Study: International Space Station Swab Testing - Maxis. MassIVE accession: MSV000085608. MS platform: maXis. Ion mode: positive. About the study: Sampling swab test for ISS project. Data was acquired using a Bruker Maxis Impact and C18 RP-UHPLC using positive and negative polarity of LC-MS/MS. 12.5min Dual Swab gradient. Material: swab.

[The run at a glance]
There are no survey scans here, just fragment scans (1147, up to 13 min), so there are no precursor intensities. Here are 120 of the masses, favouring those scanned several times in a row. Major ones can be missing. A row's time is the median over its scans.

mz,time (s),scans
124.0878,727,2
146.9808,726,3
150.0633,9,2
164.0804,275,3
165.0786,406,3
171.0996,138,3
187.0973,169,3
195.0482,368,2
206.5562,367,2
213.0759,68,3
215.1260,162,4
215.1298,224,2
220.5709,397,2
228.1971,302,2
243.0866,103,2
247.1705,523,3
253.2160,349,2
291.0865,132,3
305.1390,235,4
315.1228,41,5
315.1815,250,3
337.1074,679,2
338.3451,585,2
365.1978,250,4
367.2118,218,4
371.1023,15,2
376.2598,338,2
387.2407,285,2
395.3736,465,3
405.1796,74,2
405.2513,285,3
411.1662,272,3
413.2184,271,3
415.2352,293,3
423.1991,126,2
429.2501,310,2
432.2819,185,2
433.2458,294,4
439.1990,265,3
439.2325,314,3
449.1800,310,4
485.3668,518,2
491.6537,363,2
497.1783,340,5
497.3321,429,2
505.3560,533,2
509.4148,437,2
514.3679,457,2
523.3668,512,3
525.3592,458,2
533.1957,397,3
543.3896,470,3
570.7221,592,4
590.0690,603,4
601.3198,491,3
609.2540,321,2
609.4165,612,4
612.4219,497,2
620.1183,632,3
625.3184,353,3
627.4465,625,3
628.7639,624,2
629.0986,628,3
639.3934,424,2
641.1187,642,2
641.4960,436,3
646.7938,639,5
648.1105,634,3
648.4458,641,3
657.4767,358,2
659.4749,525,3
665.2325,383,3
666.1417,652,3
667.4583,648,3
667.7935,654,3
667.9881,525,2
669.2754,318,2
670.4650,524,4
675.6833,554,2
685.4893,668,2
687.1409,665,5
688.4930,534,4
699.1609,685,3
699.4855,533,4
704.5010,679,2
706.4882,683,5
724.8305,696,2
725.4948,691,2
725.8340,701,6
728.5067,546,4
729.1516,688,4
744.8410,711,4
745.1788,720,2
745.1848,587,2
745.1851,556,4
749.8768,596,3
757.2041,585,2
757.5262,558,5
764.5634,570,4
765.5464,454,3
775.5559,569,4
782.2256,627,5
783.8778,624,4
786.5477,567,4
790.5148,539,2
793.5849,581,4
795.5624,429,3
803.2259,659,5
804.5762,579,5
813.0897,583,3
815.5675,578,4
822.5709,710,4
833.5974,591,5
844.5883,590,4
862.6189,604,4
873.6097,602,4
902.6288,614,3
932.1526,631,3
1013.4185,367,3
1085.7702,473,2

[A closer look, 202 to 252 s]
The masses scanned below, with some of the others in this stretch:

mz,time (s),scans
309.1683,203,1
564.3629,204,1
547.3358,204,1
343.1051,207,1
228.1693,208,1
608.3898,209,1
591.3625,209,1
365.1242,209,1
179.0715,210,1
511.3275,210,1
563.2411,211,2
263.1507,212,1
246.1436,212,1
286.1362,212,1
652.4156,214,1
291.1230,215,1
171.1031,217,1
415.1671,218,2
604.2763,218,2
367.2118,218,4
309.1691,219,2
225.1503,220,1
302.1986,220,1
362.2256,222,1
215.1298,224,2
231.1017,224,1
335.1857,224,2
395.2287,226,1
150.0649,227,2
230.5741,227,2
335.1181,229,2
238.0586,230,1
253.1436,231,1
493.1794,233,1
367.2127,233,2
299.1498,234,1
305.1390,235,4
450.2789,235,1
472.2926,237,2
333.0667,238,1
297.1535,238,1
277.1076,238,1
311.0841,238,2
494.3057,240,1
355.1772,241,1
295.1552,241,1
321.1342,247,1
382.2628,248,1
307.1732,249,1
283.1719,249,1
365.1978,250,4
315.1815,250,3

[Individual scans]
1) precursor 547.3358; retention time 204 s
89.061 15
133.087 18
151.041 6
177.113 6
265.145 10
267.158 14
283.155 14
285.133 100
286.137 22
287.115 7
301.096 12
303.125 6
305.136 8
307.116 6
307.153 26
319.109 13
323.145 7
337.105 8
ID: [M+H]+ of C24H50O13, probably dodecaethylene glycol, OCCOCCOCCOCCOCCOCCOCCOCCOCCOCCOCCOCCO. This scan alone may not settle the call.
Annotated peaks: 89.061 = C4H9O2+ (*CCOCCO); 133.087 = C6H13O3+ (*CCOCCOCCO); 151.041 = C8H7O3+; 177.113 = C8H17O4+ (*CCOCCOCCOCCO); 265.145 = C15H21O4+; 267.158 = C15H23O4+; 283.155 = C15H23O5+; 285.133 = C14H21O6+; 287.115 = C13H19O7+
Chance of each structure for C24H50O13 [M+H]+: 0.72 dodecaethylene glycol, OCCOCCOCCOCCOCCOCCOCCOCCOCCOCCOCCOCCO; 0.28 something else

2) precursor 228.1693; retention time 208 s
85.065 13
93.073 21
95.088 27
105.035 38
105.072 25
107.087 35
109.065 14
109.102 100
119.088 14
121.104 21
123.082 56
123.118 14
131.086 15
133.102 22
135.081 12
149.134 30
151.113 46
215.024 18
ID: Low-mass fragments fit 109.102 C8H13+. Ranked ion formulas (unconfirmed): C11H22N3O2+ 0.10.

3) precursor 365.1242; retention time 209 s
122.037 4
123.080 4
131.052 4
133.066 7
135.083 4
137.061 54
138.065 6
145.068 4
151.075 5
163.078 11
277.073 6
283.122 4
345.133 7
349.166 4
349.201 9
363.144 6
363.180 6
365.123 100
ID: Tentative composition C19H17N4O4+.
Annotated peaks: 123.080 = C8H11O+; 133.066 = C9H9O+; 137.061 = C8H9O2+; 151.075 = C9H11O2+; 163.078 = C10H11O2+; 277.073 = C15H9N4O2+ (loss of C4H8O2); 283.122 = C15H15N4O2+ (loss of C4H2O2); 365.123 = C19H17N4O4+ (precursor)

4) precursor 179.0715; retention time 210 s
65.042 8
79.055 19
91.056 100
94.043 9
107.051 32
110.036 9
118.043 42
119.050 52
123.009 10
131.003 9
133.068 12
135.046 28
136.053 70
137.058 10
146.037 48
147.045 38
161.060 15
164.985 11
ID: Likely formula C10H10O3 ([M+H]+, ion C10H11O3+).
Annotated peaks: 79.055 = C6H7+; 91.056 = C7H7+ (loss of C3H4O3); 107.051 = C7H7O+ (loss of C3H4O2); 119.050 = C8H7O+ (loss of C2H4O2); 135.046 = C8H7O2+ (loss of C2H4O); 147.045 = C9H7O2+ (loss of CH4O); 161.060 = C10H9O2+ (loss of H2O)
Chance of each structure for C10H10O3 [M+H]+: 0.14 Coniferyl aldehyde, COc1cc(C=CC=O)ccc1O; 0.14 3-(3-hydroxy-4-methoxyphenyl)prop-2-enal, COc1ccc(C=CC=O)cc1O; 0.05 3-(2-hydroxy-3-methoxyphenyl)prop-2-enal, COc1cccc(C=CC=O)c1O; 0.04 3-(3-hydroxy-2-methoxyphenyl)prop-2-enal, COc1c(O)cccc1C=CC=O; 0.63 something else

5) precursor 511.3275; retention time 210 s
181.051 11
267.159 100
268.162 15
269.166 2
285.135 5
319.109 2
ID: Ion formula C26H48NaO8+; adduct and structure open.
Annotated peaks: 181.051 = C9H9O4+

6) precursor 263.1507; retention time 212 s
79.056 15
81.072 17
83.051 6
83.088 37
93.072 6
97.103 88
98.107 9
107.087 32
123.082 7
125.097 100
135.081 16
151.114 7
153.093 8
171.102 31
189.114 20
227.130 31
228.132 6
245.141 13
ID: Tentative: MG 9:1;O2 (C12H22O6, [M+H]+). The places of the oxygens and of any double bond are not determined.
Annotated peaks: 79.056 = C6H7+; 81.072 = C6H9+; 83.051 = C5H7O+; 83.088 = C6H11+; 93.072 = C7H9+; 97.103 = C7H13+; 107.087 = C8H11+; 125.097 = C8H13O+; 135.081 = C9H11O+; 153.093 = C9H13O2+; 171.102 = C9H15O3+ (loss of C3H8O3); 189.114 = C9H17O4+ (loss of C3H6O2); 227.130 = C12H19O4+ (loss of 2 H2O); 245.141 = C12H21O5+ (loss of H2O)

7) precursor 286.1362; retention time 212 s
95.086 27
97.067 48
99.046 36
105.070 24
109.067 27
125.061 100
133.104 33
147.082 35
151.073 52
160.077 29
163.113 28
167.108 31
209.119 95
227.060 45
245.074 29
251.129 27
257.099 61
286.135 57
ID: Low-mass fragments fit 97.067 C6H9O+, 95.086 C7H11+.

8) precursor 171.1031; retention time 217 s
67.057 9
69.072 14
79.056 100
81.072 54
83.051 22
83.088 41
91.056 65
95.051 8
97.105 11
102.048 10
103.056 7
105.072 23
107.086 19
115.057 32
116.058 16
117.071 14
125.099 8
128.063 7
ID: Precursor loses 3 H2O to 117.071, CH2O2 + H2O to 107.086. Low-mass fragments fit 83.088 C6H11+.

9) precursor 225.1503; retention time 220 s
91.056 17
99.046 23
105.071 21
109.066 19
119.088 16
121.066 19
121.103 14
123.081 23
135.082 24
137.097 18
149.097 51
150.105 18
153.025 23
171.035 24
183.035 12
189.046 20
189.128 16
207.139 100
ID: Likely formula C13H20O3 ([M+H]+, ion C13H21O3+). This scan alone may not settle the call.
Annotated peaks: 91.056 = C7H7+; 99.046 = C5H7O2+; 105.071 = C8H9+; 109.066 = C7H9O+; 119.088 = C9H11+; 121.066 = C8H9O+; 121.103 = C9H13+; 123.081 = C8H11O+; 135.082 = C9H11O+ (loss of C4H10O2); 137.097 = C9H13O+ (loss of C4H8O2); 149.097 = C10H13O+ (loss of C3H8O2); 189.128 = C13H17O+ (loss of 2 H2O); 207.139 = C13H19O2+ (loss of H2O)

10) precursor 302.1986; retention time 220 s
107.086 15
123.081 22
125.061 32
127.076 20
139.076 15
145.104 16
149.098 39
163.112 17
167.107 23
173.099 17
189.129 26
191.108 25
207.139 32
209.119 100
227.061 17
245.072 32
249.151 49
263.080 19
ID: Likely formula C15H24O5 ([M+NH4]+, ion C15H28NO5+).
Annotated peaks: 107.086 = C8H11+; 123.081 = C8H11O+; 125.061 = C7H9O2+; 127.076 = C7H11O2+; 139.076 = C8H11O2+; 149.098 = C10H13O+; 163.112 = C11H15O+; 167.107 = C10H15O2+; 189.129 = C13H17O+; 191.108 = C12H15O2+; 207.139 = C13H19O2+; 209.119 = C12H17O3+; 249.151 = C15H21O3+ (loss of 2 H2O + NH3)

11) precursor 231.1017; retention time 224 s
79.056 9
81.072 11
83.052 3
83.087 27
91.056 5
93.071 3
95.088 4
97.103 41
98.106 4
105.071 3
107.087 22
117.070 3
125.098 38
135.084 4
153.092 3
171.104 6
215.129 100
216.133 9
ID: Low-mass fragments fit 107.087 C8H11+, 97.103 C7H13+, 83.087 C6H11+, 81.072 C6H9+, 79.056 C6H7+.

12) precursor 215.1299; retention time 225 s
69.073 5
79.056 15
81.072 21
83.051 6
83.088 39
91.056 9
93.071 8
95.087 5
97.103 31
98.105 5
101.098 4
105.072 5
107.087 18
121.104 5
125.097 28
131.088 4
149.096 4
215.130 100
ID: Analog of Azelaic acid (O=C(O)CCCCCCCC(=O)O); mass difference +26.0157, +C2H2. (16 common, 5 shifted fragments) Likely C11H18O4, observed as [M+H]+. The formula is firmer than the structure.
Annotated peaks: 79.056 = C6H7+; 81.072 = C6H9+; 83.051 = C5H7O+; 83.088 = C6H11+; 91.056 = C7H7+; 93.071 = C7H9+; 95.087 = C7H11+; 97.103 = C7H13+; 101.098 = C6H13O+; 105.072 = C8H9+; 107.087 = C8H11+; 125.097 = C8H13O+ (loss of C3H6O3); 215.130 = C11H19O4+ (precursor)

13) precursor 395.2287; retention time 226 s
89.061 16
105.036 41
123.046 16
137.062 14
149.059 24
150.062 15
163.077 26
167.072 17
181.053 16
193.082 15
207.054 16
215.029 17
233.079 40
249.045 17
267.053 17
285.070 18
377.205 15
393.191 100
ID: Low-mass fragments fit 89.061 C4H9O2+.

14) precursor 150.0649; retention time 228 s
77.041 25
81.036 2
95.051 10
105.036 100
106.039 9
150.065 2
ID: Tentative composition C7H8N3O+. This scan alone may not settle the call. Some main peaks are unassigned, so the spectrum may be mixed.

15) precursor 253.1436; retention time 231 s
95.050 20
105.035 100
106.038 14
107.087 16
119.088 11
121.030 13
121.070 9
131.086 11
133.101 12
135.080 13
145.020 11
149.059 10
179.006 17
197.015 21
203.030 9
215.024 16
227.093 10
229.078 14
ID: Tentative composition C14H21O4+.
Annotated peaks: 95.050 = C6H7O+; 105.035 = C7H5O+; 107.087 = C8H11+; 121.030 = C7H5O2+; 131.086 = C10H11+; 133.101 = C10H13+; 135.080 = C9H11O+; 149.059 = C9H9O2+

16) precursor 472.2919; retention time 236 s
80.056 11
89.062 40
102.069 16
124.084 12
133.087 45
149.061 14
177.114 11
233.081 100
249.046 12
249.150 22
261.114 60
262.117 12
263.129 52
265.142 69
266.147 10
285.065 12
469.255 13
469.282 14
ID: Low-mass fragments fit 89.062 C4H9O2+.

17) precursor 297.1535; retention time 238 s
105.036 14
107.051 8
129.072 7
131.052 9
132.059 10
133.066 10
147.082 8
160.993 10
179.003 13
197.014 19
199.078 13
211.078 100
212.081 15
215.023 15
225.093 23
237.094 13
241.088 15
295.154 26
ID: Ranked ion formulas (unconfirmed): C16H25O3S+ 0.56. Assuming C16H25O3S+: assigned product ions: 241.088 C12H17O3S+, 237.094 C13H17O2S+, 225.093 C12H17O2S+, 211.078 C11H15O2S+, 199.078 C10H15O2S+, 147.082 C10H11O+, 133.066 C9H9O+, 131.052 C6H11OS+, 107.051 C7H7O+.

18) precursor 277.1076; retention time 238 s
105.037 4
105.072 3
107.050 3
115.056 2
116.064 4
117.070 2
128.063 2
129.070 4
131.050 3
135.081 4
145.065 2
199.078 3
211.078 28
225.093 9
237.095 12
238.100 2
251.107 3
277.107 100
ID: Likely calcium adduct ion: CaC13H21N2S+.

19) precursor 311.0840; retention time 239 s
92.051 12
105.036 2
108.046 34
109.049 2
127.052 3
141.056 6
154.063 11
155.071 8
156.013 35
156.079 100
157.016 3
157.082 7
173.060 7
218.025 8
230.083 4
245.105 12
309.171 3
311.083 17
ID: Tentatively Sulfadimethoxine, COc1cc(NS(=O)(=O)c2ccc(N)cc2)nc(OC)n1 (C12H14N4O4S, [M+H]+). This scan alone may not settle the call.
Annotated peaks: 92.051 = C6H6N+; 141.056 = C7H9O3+; 155.071 = C8H11O3+; 156.013 = C6H6NO2S+; 218.025 = C6H8N3O4S+ (loss of C6H7N); 245.105 = C12H13N4O2+ (loss of H2O2S); 311.083 = C12H15N4O4S+ (precursor)
Chance of each structure for C12H14N4O4S [M+H]+: 0.55 Sulfadimethoxine, COc1cc(NS(=O)(=O)c2ccc(N)cc2)nc(OC)n1; 0.06 sulphamoprine, COc1cc(OC)nc(NS(=O)(=O)c2ccc(N)cc2)n1; 0.03 Sulfadoxine, COc1ncnc(NS(=O)(=O)c2ccc(N)cc2)c1OC; 0.36 something else

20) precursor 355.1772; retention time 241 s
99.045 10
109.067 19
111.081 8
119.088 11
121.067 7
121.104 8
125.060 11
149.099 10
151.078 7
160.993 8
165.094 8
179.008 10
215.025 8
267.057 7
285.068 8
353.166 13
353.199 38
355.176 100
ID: Not annotated.

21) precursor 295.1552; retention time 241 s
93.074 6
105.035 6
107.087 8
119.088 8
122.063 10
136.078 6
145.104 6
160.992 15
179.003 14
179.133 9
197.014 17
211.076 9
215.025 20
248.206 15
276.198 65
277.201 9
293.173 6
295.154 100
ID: Low-mass fragments fit 107.087 C8H11+.

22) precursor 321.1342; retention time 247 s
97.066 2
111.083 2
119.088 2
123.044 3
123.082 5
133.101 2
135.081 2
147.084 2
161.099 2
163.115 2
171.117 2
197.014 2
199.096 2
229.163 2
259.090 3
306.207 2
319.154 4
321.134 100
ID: Unknown.

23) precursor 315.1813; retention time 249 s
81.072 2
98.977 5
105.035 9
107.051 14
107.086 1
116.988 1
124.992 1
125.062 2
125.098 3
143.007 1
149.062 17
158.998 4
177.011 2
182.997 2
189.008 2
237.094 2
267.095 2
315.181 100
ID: Low-mass fragments fit 125.098 C8H13O+, 107.086 C8H11+, 81.072 C6H9+.

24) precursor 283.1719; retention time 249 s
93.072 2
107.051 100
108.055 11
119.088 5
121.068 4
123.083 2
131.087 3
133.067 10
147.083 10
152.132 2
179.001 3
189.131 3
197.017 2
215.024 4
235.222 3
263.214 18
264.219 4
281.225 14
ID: Ranked ion formulas (unconfirmed): C16H27O2S+ 0.18.

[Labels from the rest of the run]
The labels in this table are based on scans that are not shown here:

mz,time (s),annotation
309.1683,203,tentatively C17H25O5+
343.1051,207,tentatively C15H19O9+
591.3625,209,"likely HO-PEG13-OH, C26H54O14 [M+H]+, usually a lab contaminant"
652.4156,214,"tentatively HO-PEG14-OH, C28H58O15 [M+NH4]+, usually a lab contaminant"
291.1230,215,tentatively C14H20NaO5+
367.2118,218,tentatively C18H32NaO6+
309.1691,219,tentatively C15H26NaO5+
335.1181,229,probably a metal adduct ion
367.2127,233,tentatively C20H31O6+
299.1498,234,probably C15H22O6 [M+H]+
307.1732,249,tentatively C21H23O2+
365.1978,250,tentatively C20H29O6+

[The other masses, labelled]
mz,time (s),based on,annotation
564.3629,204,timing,"probably [M+NH4]+ of the molecule that gives 547.3358 (likely dodecaethylene glycol), usually a lab contaminant"
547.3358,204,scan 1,"likely dodecaethylene glycol, C24H50O13 [M+H]+, usually a lab contaminant"
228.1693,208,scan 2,not assigned
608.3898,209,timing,"probably [M+NH4]+ of the molecule that gives 591.3625 (likely HO-PEG13-OH), usually a lab contaminant"
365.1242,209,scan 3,tentatively C19H17N4O4+
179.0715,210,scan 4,probably C10H10O3 [M+H]+
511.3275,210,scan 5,C26H48NaO8+
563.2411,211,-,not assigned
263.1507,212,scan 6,"tentatively MG 9:1;O2 or an isomer, C12H22O6 [M+H]+"
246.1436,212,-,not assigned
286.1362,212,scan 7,not assigned
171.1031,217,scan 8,not assigned
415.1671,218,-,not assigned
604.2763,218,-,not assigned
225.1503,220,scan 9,probably C13H20O3 [M+H]+
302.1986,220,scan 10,probably C15H24O5 [M+NH4]+
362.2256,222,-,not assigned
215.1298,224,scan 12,probably C11H18O4 [M+H]+
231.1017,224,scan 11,not assigned
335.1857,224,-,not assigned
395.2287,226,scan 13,not assigned
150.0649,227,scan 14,tentatively C7H8N3O+ (the spectrum may be mixed)
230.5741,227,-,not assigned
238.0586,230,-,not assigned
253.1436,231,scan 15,tentatively C14H21O4+
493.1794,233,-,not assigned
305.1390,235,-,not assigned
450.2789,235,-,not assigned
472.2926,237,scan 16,not assigned
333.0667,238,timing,"probably [M+Na]+ of the molecule that gives 311.0841 (tentatively Sulfadimethoxine), often an added standard"
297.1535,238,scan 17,not assigned
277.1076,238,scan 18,probably a calcium adduct ion
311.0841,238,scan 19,"tentatively Sulfadimethoxine, C12H14N4O4S [M+H]+, often an added standard"
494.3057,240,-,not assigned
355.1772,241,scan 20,not assigned
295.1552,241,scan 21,not assigned
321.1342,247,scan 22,not assigned
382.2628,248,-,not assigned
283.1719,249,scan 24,not assigned
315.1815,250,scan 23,not assigned

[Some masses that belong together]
- At 204 s, 2 masses probably come from one molecule, likely dodecaethylene glycol (C24H50O13), usually a lab contaminant: 547.3358 [M+H]+ and 564.3629 [M+NH4]+.
- At 209 s, 2 masses probably come from one molecule, likely HO-PEG13-OH (C26H54O14), usually a lab contaminant: 591.3625 [M+H]+ and 608.3898 [M+NH4]+.
- At 238 s, 2 masses probably come from one molecule, tentatively Sulfadimethoxine (C12H14N4O4S), often an added standard: 311.0841 [M+H]+ and 333.0667 [M+Na]+.